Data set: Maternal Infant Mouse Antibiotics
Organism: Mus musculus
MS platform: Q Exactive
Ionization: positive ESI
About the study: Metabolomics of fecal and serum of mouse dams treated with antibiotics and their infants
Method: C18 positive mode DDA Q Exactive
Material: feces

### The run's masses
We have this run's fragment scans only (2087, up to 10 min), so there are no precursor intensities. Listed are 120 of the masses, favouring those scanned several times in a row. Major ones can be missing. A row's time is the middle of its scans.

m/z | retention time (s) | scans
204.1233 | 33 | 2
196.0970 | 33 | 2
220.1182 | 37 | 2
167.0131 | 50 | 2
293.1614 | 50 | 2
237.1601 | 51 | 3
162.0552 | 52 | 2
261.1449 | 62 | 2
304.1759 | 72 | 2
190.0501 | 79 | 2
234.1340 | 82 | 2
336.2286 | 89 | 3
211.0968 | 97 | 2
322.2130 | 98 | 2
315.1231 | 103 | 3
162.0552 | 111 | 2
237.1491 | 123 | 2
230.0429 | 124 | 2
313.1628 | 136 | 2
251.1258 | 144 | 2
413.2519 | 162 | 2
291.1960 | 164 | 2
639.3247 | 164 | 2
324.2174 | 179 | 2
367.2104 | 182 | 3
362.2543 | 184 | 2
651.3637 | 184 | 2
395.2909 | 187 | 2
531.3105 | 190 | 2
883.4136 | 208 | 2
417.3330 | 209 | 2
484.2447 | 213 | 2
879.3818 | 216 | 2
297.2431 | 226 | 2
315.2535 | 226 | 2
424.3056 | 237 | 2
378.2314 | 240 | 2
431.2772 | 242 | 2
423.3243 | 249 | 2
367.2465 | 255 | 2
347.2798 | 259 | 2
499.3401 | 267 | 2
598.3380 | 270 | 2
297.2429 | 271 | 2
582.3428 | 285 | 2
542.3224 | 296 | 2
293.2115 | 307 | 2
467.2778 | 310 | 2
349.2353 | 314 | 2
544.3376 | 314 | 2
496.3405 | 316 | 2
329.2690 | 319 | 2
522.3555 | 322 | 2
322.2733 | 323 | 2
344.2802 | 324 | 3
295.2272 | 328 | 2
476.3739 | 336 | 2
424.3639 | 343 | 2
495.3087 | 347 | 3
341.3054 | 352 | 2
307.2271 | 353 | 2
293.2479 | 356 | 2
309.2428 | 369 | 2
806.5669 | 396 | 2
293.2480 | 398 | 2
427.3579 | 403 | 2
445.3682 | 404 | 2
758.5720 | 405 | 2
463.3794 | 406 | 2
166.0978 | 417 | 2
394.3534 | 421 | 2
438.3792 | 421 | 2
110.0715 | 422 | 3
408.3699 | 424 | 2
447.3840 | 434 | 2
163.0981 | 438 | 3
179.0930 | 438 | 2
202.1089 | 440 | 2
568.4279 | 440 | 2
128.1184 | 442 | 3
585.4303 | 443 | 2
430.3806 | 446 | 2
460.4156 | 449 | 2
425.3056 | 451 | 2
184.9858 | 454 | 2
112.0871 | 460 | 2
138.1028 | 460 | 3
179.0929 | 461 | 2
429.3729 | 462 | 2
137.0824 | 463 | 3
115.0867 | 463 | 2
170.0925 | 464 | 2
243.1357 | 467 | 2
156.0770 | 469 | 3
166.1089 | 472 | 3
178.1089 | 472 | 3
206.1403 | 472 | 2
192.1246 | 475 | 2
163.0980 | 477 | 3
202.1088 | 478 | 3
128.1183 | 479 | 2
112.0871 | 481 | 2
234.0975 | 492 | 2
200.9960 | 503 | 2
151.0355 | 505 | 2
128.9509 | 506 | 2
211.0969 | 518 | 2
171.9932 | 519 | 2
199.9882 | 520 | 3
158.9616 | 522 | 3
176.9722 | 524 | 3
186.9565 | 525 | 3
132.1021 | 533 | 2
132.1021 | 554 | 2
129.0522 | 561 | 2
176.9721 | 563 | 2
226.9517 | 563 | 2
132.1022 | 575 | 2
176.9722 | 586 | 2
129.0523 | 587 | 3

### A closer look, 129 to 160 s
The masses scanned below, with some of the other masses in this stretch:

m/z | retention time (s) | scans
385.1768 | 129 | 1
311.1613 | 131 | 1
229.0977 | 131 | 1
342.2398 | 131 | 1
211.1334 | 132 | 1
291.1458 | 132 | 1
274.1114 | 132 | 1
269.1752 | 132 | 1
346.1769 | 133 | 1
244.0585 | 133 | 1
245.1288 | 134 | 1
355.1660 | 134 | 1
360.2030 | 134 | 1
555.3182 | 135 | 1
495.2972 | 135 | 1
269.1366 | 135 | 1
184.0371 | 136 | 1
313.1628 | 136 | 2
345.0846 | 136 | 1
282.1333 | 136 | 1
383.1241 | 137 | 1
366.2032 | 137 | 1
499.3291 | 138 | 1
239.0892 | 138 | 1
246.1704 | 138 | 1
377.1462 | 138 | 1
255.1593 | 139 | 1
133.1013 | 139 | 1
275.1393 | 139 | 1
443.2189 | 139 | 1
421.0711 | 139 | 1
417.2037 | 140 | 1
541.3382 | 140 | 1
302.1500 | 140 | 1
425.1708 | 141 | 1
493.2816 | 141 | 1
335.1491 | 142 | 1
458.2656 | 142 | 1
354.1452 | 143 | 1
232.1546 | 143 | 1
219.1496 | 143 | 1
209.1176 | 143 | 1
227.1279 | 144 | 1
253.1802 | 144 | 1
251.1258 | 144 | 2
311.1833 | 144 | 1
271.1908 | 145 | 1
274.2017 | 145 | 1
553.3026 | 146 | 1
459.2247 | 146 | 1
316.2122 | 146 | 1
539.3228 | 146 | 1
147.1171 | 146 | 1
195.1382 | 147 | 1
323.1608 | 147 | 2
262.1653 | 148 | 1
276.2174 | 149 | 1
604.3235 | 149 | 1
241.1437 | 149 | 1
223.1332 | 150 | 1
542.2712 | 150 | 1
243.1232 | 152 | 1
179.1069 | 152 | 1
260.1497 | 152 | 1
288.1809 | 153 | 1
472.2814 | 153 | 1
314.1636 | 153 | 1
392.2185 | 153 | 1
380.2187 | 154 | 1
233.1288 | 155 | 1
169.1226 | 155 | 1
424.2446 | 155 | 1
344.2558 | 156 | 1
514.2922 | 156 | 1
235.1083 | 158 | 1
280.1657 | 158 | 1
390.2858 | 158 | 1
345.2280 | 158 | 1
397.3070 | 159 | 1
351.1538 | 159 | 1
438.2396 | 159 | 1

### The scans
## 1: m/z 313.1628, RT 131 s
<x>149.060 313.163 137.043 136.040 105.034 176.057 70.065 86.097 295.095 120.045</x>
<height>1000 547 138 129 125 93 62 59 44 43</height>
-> Tentative composition C14H26NaO6+. Another ion of the same compound would help confirm this.
Assigned peaks:
- 105.034 C7H5O+
- 149.060 C9H9O2+
- 313.163 C14H26NaO6+ (precursor)

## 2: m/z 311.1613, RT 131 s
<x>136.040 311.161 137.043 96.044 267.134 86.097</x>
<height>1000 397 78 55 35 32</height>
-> Tentative formulas, best first: C15H23N2O5+, score 0.15. Fragments with one fitting formula: 96.044 C5H6NO+.

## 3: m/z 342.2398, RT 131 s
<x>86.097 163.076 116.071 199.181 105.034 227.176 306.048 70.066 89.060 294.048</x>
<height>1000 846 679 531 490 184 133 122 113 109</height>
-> [M+H]+ of C17H31N3O4; a weak lead is Ile-Ile-Pro, CCC(C)C(N)C(=O)NC(C(=O)N1CCCC1C(=O)O)C(C)CC or something close to it.
Structure candidates for C17H31N3O4 [M+H]+, most likely first:
- Ile-Ile-Pro, CCC(C)C(N)C(=O)NC(C(=O)N1CCCC1C(=O)O)C(C)CC 0.06
- Ile-Leu-Pro, CCC(C)C(N)C(=O)NC(CC(C)C)C(=O)N1CCCC1C(=O)O 0.04
- not listed 0.90
Assigned peaks:
- 70.066 C4H8N+
- 86.097 C5H12N+
- 105.034 C7H5O+
- 116.071 C5H10NO2+
- 163.076 C10H11O2+
- 199.181 C11H23N2O+
- 227.176 C12H23N2O2+

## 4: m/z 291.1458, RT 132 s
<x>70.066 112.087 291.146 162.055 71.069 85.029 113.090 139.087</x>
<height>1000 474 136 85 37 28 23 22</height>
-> Tentative composition C14H19N4O3+. This spectrum alone may not be enough to confirm it.
Structure candidates for C14H18N4O3 [M+H]+, most likely first:
- N=C(N)NCC(O)CC(=O)NC(=O)C=Cc1ccccc1 (in silico) 0.11
- not listed 0.89
Assigned peaks:
- 70.066 C4H8N+
- 112.087 C5H10N3+
- 162.055 C9H8NO2+
- 291.146 C14H19N4O3+ (precursor)

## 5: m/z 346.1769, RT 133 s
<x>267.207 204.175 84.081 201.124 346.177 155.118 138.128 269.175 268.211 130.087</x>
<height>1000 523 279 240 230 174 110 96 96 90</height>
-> Fragments with one fitting formula: 155.118 C8H15N2O+, 138.128 C9H16N+, 130.087 C6H12NO2+, 84.081 C5H10N+. Possible markers: 84.081 (lysine or pipecolate immonium).

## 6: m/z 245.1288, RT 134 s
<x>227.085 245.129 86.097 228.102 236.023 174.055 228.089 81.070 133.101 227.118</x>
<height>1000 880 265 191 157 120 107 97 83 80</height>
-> C14H17N2O2+; most likely C14H16N2O2 as [M+H]+. No structure assigned.

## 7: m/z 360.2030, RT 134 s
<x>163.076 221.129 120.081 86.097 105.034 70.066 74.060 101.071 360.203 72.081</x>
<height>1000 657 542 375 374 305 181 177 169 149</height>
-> A weak lead: CAR 10:2;O3, C17H29NO7, [M+H]+. This scan alone may not settle the call.
Assigned peaks:
- 70.066 C4H8N+
- 72.081 C4H10N+
- 74.060 C3H8NO+
- 86.097 C5H12N+
- 105.034 C7H5O+
- 120.081 C8H10N+
- 163.076 C10H11O2+
- 360.203 C17H30NO7+ (precursor)

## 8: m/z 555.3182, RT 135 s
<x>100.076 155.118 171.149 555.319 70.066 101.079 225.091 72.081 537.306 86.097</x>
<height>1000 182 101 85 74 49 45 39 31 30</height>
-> C30H43N4O6+; most likely C30H42N4O6 as [M+H]+. No structure assigned. This scan alone may not settle the call.
Assigned peaks:
- 70.066 C4H8N+
- 100.076 C5H10NO+
- 155.118 C8H15N2O+
- 171.149 C9H19N2O+
- 225.091 C15H13O2+
- 555.319 C30H43N4O6+ (precursor)

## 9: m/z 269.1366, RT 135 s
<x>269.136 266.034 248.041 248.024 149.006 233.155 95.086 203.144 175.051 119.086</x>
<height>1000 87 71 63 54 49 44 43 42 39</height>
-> Fragments with one fitting formula: 119.086 C9H11+, 95.086 C7H11+.

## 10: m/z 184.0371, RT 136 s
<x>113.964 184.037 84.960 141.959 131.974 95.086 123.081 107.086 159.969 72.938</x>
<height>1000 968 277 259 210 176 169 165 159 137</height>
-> Likely inorganic or metal-containing ion.

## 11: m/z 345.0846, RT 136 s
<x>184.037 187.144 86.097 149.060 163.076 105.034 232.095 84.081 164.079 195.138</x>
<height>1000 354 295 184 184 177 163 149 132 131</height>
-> Fragments with one fitting formula: 86.097 C5H12N+, 84.081 C5H10N+. Possible markers: 86.097 (leucine or isoleucine immonium).

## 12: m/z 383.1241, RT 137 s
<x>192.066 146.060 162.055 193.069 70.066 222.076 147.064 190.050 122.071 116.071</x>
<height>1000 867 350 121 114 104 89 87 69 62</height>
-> C20H19N2O6+; most likely C10H9NO3 as [2M+H]+. No structure assigned. Another ion of the same compound would help confirm this.
Assigned peaks:
- 70.066 C4H8N+
- 116.071 C5H10NO2+
- 146.060 C9H8NO+
- 162.055 C9H8NO2+
- 190.050 C10H8NO3+
- 192.066 C10H10NO3+
- 222.076 C11H12NO4+

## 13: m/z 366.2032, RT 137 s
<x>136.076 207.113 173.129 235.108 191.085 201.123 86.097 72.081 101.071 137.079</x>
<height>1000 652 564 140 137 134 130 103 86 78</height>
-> C18H28N3O5+; most likely C18H27N3O5 as [M+H]+. No structure assigned.
Structure candidates for C18H27N3O5 [M+H]+, most likely first:
- Ala-Tyr-Leu, CC(C)CC(NC(=O)C(Cc1ccc(O)cc1)NC(=O)C(C)N)C(=O)O 0.05
- Ala-Tyr-Ile, CCC(C)C(NC(=O)C(Cc1ccc(O)cc1)NC(=O)C(C)N)C(=O)O 0.04
- Tyr-Ala-Leu, CC(C)CC(NC(=O)C(C)NC(=O)C(N)Cc1ccc(O)cc1)C(=O)O 0.04
- not listed 0.87
Assigned peaks:
- 72.081 C4H10N+
- 86.097 C5H12N+
- 101.071 C4H9N2O+
- 136.076 C8H10NO+
- 173.129 C8H17N2O2+
- 191.085 C15H11+
- 201.123 C9H17N2O3+
- 207.113 C11H15N2O2+
- 235.108 C12H15N2O3+

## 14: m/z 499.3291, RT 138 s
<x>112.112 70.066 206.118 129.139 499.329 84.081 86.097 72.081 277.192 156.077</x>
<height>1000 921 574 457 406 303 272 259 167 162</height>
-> Tentative composition C28H43N4O4+.
Structure candidates for C28H42N4O4 [M+H]+, most likely first:
- O=C(CCc1ccccc1O)NCCCNCCCCNCCCNC(=O)CCc1ccccc1O 0.11
- NCCCN(CCCCN(CCCN)C(=O)CCc1ccc(O)cc1)C(=O)CCc1ccc(O)cc1 (in silico) 0.05
- NCCCNCCCCN(CCCNC(=O)CCc1ccc(O)cc1)C(=O)CCc1ccc(O)cc1 (in silico) 0.03
- not listed 0.81
Assigned peaks:
- 70.066 C4H8N+
- 72.081 C4H10N+
- 84.081 C5H10N+
- 86.097 C5H12N+
- 112.112 C7H14N+
- 129.139 C7H17N2+
- 156.077 C6H10N3O2+
- 206.118 C12H16NO2+
- 277.192 C16H25N2O2+
- 499.329 C28H43N4O4+ (precursor)

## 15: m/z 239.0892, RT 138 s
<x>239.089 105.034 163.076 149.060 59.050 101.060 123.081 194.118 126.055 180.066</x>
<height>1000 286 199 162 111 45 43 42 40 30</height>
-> C10H16NaO5+; most likely C10H16O5 as [M+Na]+. No structure assigned. Another ion of the same compound would help confirm this.
Assigned peaks:
- 59.050 C3H7O+
- 101.060 C5H9O2+
- 105.034 C7H5O+
- 123.081 C8H11O+
- 149.060 C9H9O2+
- 163.076 C10H11O2+
- 239.089 C10H16NaO5+ (precursor)

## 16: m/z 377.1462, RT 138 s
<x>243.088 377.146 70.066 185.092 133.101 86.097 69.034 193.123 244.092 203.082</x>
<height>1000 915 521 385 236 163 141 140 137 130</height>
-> Tentatively Riboflavin, Cc1cc2nc3c(=O)[nH]c(=O)nc-3n(CC(O)C(O)C(O)CO)c2cc1C (C17H20N4O6, [M+H]+). Class: Pteridines and derivatives.
Structure candidates for C17H20N4O6 [M+H]+, most likely first:
- Riboflavin, Cc1cc2nc3c(=O)[nH]c(=O)nc-3n(CC(O)C(O)C(O)CO)c2cc1C 0.52
- Cc1cc2nc3[nH]c(=O)n(CC(O)C(O)C(O)CO)c(=O)c3nc2cc1C 0.11
- Cc1cccc2c1nc1c(=O)n(C)c(=O)nc-1n2CC(O)C(O)C(O)CO 0.07
- Cc1cc2nc(-c3nnco3)c(=O)n(CC(O)C(O)C(O)CO)c2cc1C 0.06
- Cc1ccc2c(nc3c(=O)[nH]c(=O)nc-3n2CC(O)C(O)C(O)CO)c1C 0.05
- not listed 0.19
Assigned peaks:
- 69.034 C4H5O+
- 70.066 C4H8N+
- 86.097 C5H12N+
- 133.101 C10H13+
- 185.092 C8H13N2O3+
- 193.123 C12H17O2+
- 203.082 C11H11N2O2+
- 243.088 C12H11N4O2+
- 377.146 C17H21N4O6+ (precursor)

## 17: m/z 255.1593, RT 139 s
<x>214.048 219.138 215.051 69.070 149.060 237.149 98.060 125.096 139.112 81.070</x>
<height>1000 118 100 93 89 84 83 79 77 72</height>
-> C14H23O4+; most likely C14H22O4 as [M+H]+. No structure assigned. Some main peaks are unassigned, so the spectrum may be mixed.

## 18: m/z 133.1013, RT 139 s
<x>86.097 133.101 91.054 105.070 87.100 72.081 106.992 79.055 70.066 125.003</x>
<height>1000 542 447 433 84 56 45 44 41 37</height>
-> Mass differences fit C2H4 to 105.070, C3H6 to 91.054. Fragments with one fitting formula: 105.070 C8H9+, 91.054 C7H7+. Possible markers: 91.054 (benzyl or tropylium).

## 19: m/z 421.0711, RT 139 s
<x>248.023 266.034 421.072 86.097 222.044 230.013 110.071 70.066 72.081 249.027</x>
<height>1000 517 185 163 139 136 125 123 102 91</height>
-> Fragments with one fitting formula: 110.071 C5H8N3+, 86.097 C5H12N+, 72.081 C4H10N+, 70.066 C4H8N+. Possible markers: 86.097 (leucine or isoleucine immonium).

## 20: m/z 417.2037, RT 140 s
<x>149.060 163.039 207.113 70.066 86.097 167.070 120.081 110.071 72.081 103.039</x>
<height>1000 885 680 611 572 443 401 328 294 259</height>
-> Tentative formulas, best first: C22H29N2O6+, score 0.08. Fragments with one fitting formula: 120.081 C8H10N+, 110.071 C5H8N3+, 103.039 C4H7O3+, 86.097 C5H12N+, 72.081 C4H10N+, 70.066 C4H8N+. Possible markers: 120.081 (phenylalanine immonium), 110.071 (histidine immonium), 86.097 (leucine or isoleucine immonium).

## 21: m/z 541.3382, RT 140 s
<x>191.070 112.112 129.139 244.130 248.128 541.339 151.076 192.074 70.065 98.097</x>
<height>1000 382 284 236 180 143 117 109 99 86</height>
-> C30H45N4O5+; most likely C30H44N4O5 as [M+H]+. No structure assigned.
Assigned peaks:
- 70.065 C4H8N+
- 98.097 C6H12N+
- 112.112 C7H14N+
- 129.139 C7H17N2+
- 151.076 C9H11O2+
- 191.070 C11H11O3+
- 244.130 C10H18N3O4+
- 248.128 C14H18NO3+
- 541.339 C30H45N4O5+ (precursor)

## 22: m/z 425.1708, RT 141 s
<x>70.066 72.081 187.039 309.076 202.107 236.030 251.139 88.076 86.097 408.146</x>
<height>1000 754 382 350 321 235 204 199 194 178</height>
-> Tentative formulas, best first: C23H25N2O6+, score 0.69; C15H29N4O8S+, score 0.30. If right, neutral C23H24N2O6, [M+H]+. Assuming C23H25N2O6+: peaks explained: 408.146 C23H22NO6+, 309.076 C18H13O5+, 251.139 C13H19N2O3+, 202.107 C9H16NO4+, 187.039 C11H7O3+, 88.076 C4H10NO+, 86.097 C5H12N+, 72.081 C4H10N+, 70.066 C4H8N+. Mass differences fit NH3 to 408.146.

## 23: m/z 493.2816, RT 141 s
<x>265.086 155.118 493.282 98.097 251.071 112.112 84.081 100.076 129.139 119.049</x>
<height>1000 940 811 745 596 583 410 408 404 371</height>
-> [M+H]+ of C28H36N4O4; a weak lead is O=C1C2c3cc(ccc3OC2c2ccc(O)cc2)C2CC(O)=NCCCN1CCCCNCCCN2 or something close to it.
Structure candidates for C28H36N4O4 [M+H]+, most likely first:
- O=C1C2c3cc(ccc3OC2c2ccc(O)cc2)C2CC(O)=NCCCN1CCCCNCCCN2 0.35
- O=C1CC2NCCCNCCCCN(CCCN1)C(=O)C=Cc1ccc(O)c(c1)Oc1ccc2cc1 0.12
- O=C1CC2NCCCNCCCCN(CCCN1)C(=O)C1c3c(cccc32)OC1c1ccc(O)cc1 0.11
- O=C1CC2NCCCCNCCCN(CCCN1)C(=O)C1c3cc2ccc3OC1c1ccc(O)cc1 0.06
- not listed 0.36
Assigned peaks:
- 84.081 C5H10N+
- 98.097 C6H12N+
- 100.076 C5H10NO+
- 112.112 C7H14N+
- 119.049 C8H7O+
- 129.139 C7H17N2+
- 155.118 C8H15N2O+
- 251.071 C16H11O3+
- 265.086 C17H13O3+
- 493.282 C28H37N4O4+ (precursor)

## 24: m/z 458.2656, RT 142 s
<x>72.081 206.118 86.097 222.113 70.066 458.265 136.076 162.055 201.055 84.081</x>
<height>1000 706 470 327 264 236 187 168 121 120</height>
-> C25H36N3O5+; most likely C25H35N3O5 as [M+H]+. No structure assigned. Class: Phenols.
Assigned peaks:
- 70.066 C4H8N+
- 72.081 C4H10N+
- 84.081 C5H10N+
- 86.097 C5H12N+
- 136.076 C8H10NO+
- 162.055 C9H8NO2+
- 201.055 C12H9O3+
- 206.118 C12H16NO2+
- 222.113 C12H16NO3+
- 458.265 C25H36N3O5+ (precursor)

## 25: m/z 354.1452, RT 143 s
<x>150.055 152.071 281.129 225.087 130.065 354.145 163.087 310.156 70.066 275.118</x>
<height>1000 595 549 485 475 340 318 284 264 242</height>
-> Tentatively Cc1ncc(CO)c(C2NC(C(=O)O)Cc3c2[nH]c2ccccc32)c1O (C19H19N3O4, [M+H]+).
Structure candidates for C19H19N3O4 [M+H]+, most likely first:
- Cc1ncc(CO)c(C2NC(C(=O)O)Cc3c2[nH]c2ccccc32)c1O 0.51
- not listed 0.49
Assigned peaks:
- 70.066 C4H8N+
- 130.065 C9H8N+
- 150.055 C8H8NO2+
- 152.071 C8H10NO2+
- 163.087 C9H11N2O+
- 225.087 C10H13N2O4+
- 275.118 C18H15N2O+ (CH5NO3 lost)
- 281.129 C17H17N2O2+ (C2H3NO2 lost)
- 310.156 C18H20N3O2+ (CO2 lost)
- 354.145 C19H20N3O4+ (precursor)

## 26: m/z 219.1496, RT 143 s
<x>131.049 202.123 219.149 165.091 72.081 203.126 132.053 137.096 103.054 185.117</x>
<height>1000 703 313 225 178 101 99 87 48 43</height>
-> Tentatively Cinnamoyl putrescin, NCCCCNC(=O)C=Cc1ccccc1 (C13H18N2O, [M+H]+). Class: Cinnamic acids and derivatives.
Structure candidates for C13H18N2O [M+H]+, most likely first:
- Cinnamoyl putrescin, NCCCCNC(=O)C=Cc1ccccc1 0.64
- not listed 0.36
Assigned peaks:
- 72.081 C4H10N+
- 103.054 C8H7+
- 131.049 C9H7O+ (C4H12N2 lost)
- 137.096 C9H13O+ (C4H6N2 lost)
- 202.123 C13H16NO+ (NH3 lost)
- 219.149 C13H19N2O+ (precursor)

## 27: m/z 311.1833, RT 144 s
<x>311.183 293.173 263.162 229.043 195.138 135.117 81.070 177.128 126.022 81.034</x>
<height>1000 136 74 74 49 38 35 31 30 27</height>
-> Mass differences fit H2O to 293.173. Fragments with one fitting formula: 135.117 C10H15+, 81.070 C6H9+, 81.034 C5H5O+.

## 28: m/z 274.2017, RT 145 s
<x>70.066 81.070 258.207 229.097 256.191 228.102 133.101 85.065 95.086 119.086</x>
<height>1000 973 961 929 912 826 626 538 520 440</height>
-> Tentative composition C14H28NO4+.
Assigned peaks:
- 70.066 C4H8N+
- 81.070 C6H9+
- 85.065 C5H9O+
- 95.086 C7H11+
- 119.086 C9H11+
- 133.101 C10H13+
- 256.191 C14H26NO3+ (H2O lost)

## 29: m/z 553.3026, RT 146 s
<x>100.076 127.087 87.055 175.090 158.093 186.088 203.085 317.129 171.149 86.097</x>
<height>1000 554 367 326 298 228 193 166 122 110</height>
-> Tentative composition C30H41N4O6+.
Assigned peaks:
- 86.097 C5H12N+
- 87.055 C3H7N2O+
- 100.076 C5H10NO+
- 127.087 C6H11N2O+
- 158.093 C6H12N3O2+
- 171.149 C9H19N2O+
- 186.088 C7H12N3O3+
- 203.085 C16H11+
- 317.129 C20H17N2O2+

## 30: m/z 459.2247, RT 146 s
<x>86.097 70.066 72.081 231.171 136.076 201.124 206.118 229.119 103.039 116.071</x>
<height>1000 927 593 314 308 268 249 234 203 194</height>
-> Tentative formulas, best first: C23H31N4O6+, score 0.48. Fragments with one fitting formula: 136.076 C8H10NO+, 116.071 C5H10NO2+, 103.039 C4H7O3+, 86.097 C5H12N+, 72.081 C4H10N+, 70.066 C4H8N+. Possible markers: 136.076 (tyrosine immonium), 86.097 (leucine or isoleucine immonium), 70.066 (proline immonium).

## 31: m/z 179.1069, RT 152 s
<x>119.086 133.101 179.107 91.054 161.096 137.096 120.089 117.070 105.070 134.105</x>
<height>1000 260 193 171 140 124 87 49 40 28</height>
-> Ion formula C11H15O2+; adduct and structure open.
Assigned peaks:
- 91.054 C7H7+ (C4H8O2 lost)
- 117.070 C9H9+ (C2H6O2 lost)
- 119.086 C9H11+ (C2H4O2 lost)
- 133.101 C10H13+ (CH2O2 lost)
- 137.096 C9H13O+ (C2H2O lost)
- 161.096 C11H13O+ (H2O lost)
- 179.107 C11H15O2+ (precursor)

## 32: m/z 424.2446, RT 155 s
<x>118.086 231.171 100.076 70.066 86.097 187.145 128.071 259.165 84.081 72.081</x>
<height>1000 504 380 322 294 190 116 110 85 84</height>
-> C21H34N3O6+; most likely C21H33N3O6 as [M+H]+. No structure assigned. Class: Carboxylic acids and derivatives.
Assigned peaks:
- 70.066 C4H8N+
- 72.081 C4H10N+
- 84.081 C5H10N+
- 86.097 C5H12N+
- 100.076 C5H10NO+
- 118.086 C5H12NO2+
- 128.071 C6H10NO2+
- 187.145 C9H19N2O2+
- 231.171 C11H23N2O3+
- 259.165 C12H23N2O4+

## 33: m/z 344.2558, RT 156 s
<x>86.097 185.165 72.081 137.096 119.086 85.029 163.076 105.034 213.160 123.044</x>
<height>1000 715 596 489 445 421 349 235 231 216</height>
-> C17H34N3O4+; most likely C17H33N3O4 as [M+H]+. No structure assigned.
Assigned peaks:
- 72.081 C4H10N+
- 85.029 C4H5O2+
- 86.097 C5H12N+
- 105.034 C7H5O+
- 119.086 C9H11+
- 123.044 C7H7O2+
- 137.096 C9H13O+
- 163.076 C10H11O2+
- 185.165 C10H21N2O+
- 213.160 C11H21N2O2+

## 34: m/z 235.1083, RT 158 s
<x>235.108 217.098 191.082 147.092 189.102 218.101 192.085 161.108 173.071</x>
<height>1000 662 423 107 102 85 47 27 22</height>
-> Ion formula C12H15N2O3+; adduct and structure open.
Assigned peaks:
- 147.092 C9H11N2+ (C3H4O3 lost)
- 161.108 C10H13N2+ (C2H2O3 lost)
- 189.102 C11H13N2O+ (CH2O2 lost)
- 191.082 C10H11N2O2+ (C2H4O lost)
- 217.098 C12H13N2O2+ (H2O lost)
- 235.108 C12H15N2O3+ (precursor)

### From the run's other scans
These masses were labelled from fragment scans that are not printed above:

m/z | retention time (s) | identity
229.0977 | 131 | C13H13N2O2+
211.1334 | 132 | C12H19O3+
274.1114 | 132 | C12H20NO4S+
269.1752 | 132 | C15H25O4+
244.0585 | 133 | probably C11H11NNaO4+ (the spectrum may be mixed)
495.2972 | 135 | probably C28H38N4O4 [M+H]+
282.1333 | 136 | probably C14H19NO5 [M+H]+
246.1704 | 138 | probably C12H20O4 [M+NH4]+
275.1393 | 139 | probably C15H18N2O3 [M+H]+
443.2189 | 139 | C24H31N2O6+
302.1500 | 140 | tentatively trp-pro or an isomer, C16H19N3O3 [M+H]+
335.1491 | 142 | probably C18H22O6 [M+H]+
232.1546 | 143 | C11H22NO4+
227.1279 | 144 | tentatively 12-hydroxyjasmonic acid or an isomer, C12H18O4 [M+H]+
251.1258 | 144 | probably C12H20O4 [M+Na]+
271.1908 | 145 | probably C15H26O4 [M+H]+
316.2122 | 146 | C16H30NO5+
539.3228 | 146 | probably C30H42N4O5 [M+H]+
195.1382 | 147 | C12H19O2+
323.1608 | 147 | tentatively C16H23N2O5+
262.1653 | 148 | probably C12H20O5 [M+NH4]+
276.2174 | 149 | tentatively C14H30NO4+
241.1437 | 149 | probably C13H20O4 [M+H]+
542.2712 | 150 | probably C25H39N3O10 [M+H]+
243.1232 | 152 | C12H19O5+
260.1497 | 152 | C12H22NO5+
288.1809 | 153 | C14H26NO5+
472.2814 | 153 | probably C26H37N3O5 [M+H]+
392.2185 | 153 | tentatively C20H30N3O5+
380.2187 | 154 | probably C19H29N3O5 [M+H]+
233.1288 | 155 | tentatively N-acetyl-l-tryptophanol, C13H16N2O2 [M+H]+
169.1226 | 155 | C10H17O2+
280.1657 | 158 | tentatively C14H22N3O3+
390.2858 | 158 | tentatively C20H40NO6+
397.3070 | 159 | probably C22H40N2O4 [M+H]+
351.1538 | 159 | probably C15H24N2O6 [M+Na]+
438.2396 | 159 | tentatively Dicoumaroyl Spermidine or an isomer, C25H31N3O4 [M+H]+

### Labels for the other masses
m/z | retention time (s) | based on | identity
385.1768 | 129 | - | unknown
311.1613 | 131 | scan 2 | unknown
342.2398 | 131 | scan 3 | tentatively Ile-Ile-Pro or an isomer, C17H31N3O4 [M+H]+
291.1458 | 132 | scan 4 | tentatively C14H19N4O3+
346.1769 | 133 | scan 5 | unknown
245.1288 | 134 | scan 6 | probably C14H16N2O2 [M+H]+
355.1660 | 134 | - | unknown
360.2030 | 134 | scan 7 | tentatively CAR 10:2;O3, C17H29NO7 [M+H]+
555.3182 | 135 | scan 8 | probably C30H42N4O6 [M+H]+
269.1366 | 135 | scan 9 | unknown
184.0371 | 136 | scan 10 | probably an inorganic or metal-containing ion
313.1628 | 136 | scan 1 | tentatively C14H26NaO6+
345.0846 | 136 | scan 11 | unknown
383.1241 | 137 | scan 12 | probably C10H9NO3 [2M+H]+
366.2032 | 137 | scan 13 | probably C18H27N3O5 [M+H]+
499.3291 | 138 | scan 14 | tentatively C28H43N4O4+
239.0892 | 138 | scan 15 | probably C10H16O5 [M+Na]+
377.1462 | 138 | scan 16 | tentatively Riboflavin, C17H20N4O6 [M+H]+
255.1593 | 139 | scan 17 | probably C14H22O4 [M+H]+ (the spectrum may be mixed)
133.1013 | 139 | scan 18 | unknown
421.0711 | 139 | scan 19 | unknown
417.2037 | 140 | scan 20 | unknown
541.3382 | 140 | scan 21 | probably C30H44N4O5 [M+H]+
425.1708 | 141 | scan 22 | unknown
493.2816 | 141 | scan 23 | tentatively O=C1C2c3cc(ccc3OC2c2ccc(O)cc2)C2CC(O)=NCCCN1CCCCNCCCN2 or an isomer, C28H36N4O4 [M+H]+
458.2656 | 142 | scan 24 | probably C25H35N3O5 [M+H]+
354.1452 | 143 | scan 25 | tentatively Cc1ncc(CO)c(C2NC(C(=O)O)Cc3c2[nH]c2ccccc32)c1O, C19H19N3O4 [M+H]+
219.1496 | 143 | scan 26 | tentatively Cinnamoyl putrescin, C13H18N2O [M+H]+
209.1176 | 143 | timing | probably [M+H-H2O]+ of the molecule that gives 227.1279 (tentatively 12-hydroxyjasmonic acid or an isomer)
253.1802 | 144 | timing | probably [M+H-H2O]+ of the molecule that gives 271.1908 (C15H26O4)
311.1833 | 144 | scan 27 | unknown
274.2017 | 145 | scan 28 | tentatively C14H28NO4+
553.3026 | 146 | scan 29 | tentatively C30H41N4O6+
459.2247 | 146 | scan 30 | unknown
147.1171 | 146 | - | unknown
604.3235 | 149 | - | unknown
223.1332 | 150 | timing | probably [M+H-H2O]+ of the molecule that gives 241.1437 (C13H20O4)
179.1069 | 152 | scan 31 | C11H15O2+
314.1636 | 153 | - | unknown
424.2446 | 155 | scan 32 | probably C21H33N3O6 [M+H]+
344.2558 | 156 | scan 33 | probably C17H33N3O4 [M+H]+
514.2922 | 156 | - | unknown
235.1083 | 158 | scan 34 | C12H15N2O3+
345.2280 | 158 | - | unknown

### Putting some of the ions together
- At 144 s, 2 masses probably come from one molecule, tentatively 12-hydroxyjasmonic acid or an isomer (C12H18O4): 227.1279 [M+H]+ and 209.1176 [M+H-H2O]+.
- At 145 s, 2 masses probably come from one molecule, C15H26O4: 271.1908 [M+H]+ and 253.1802 [M+H-H2O]+.
- At 149 s, 2 masses probably come from one molecule, C13H20O4: 241.1437 [M+H]+ and 223.1332 [M+H-H2O]+.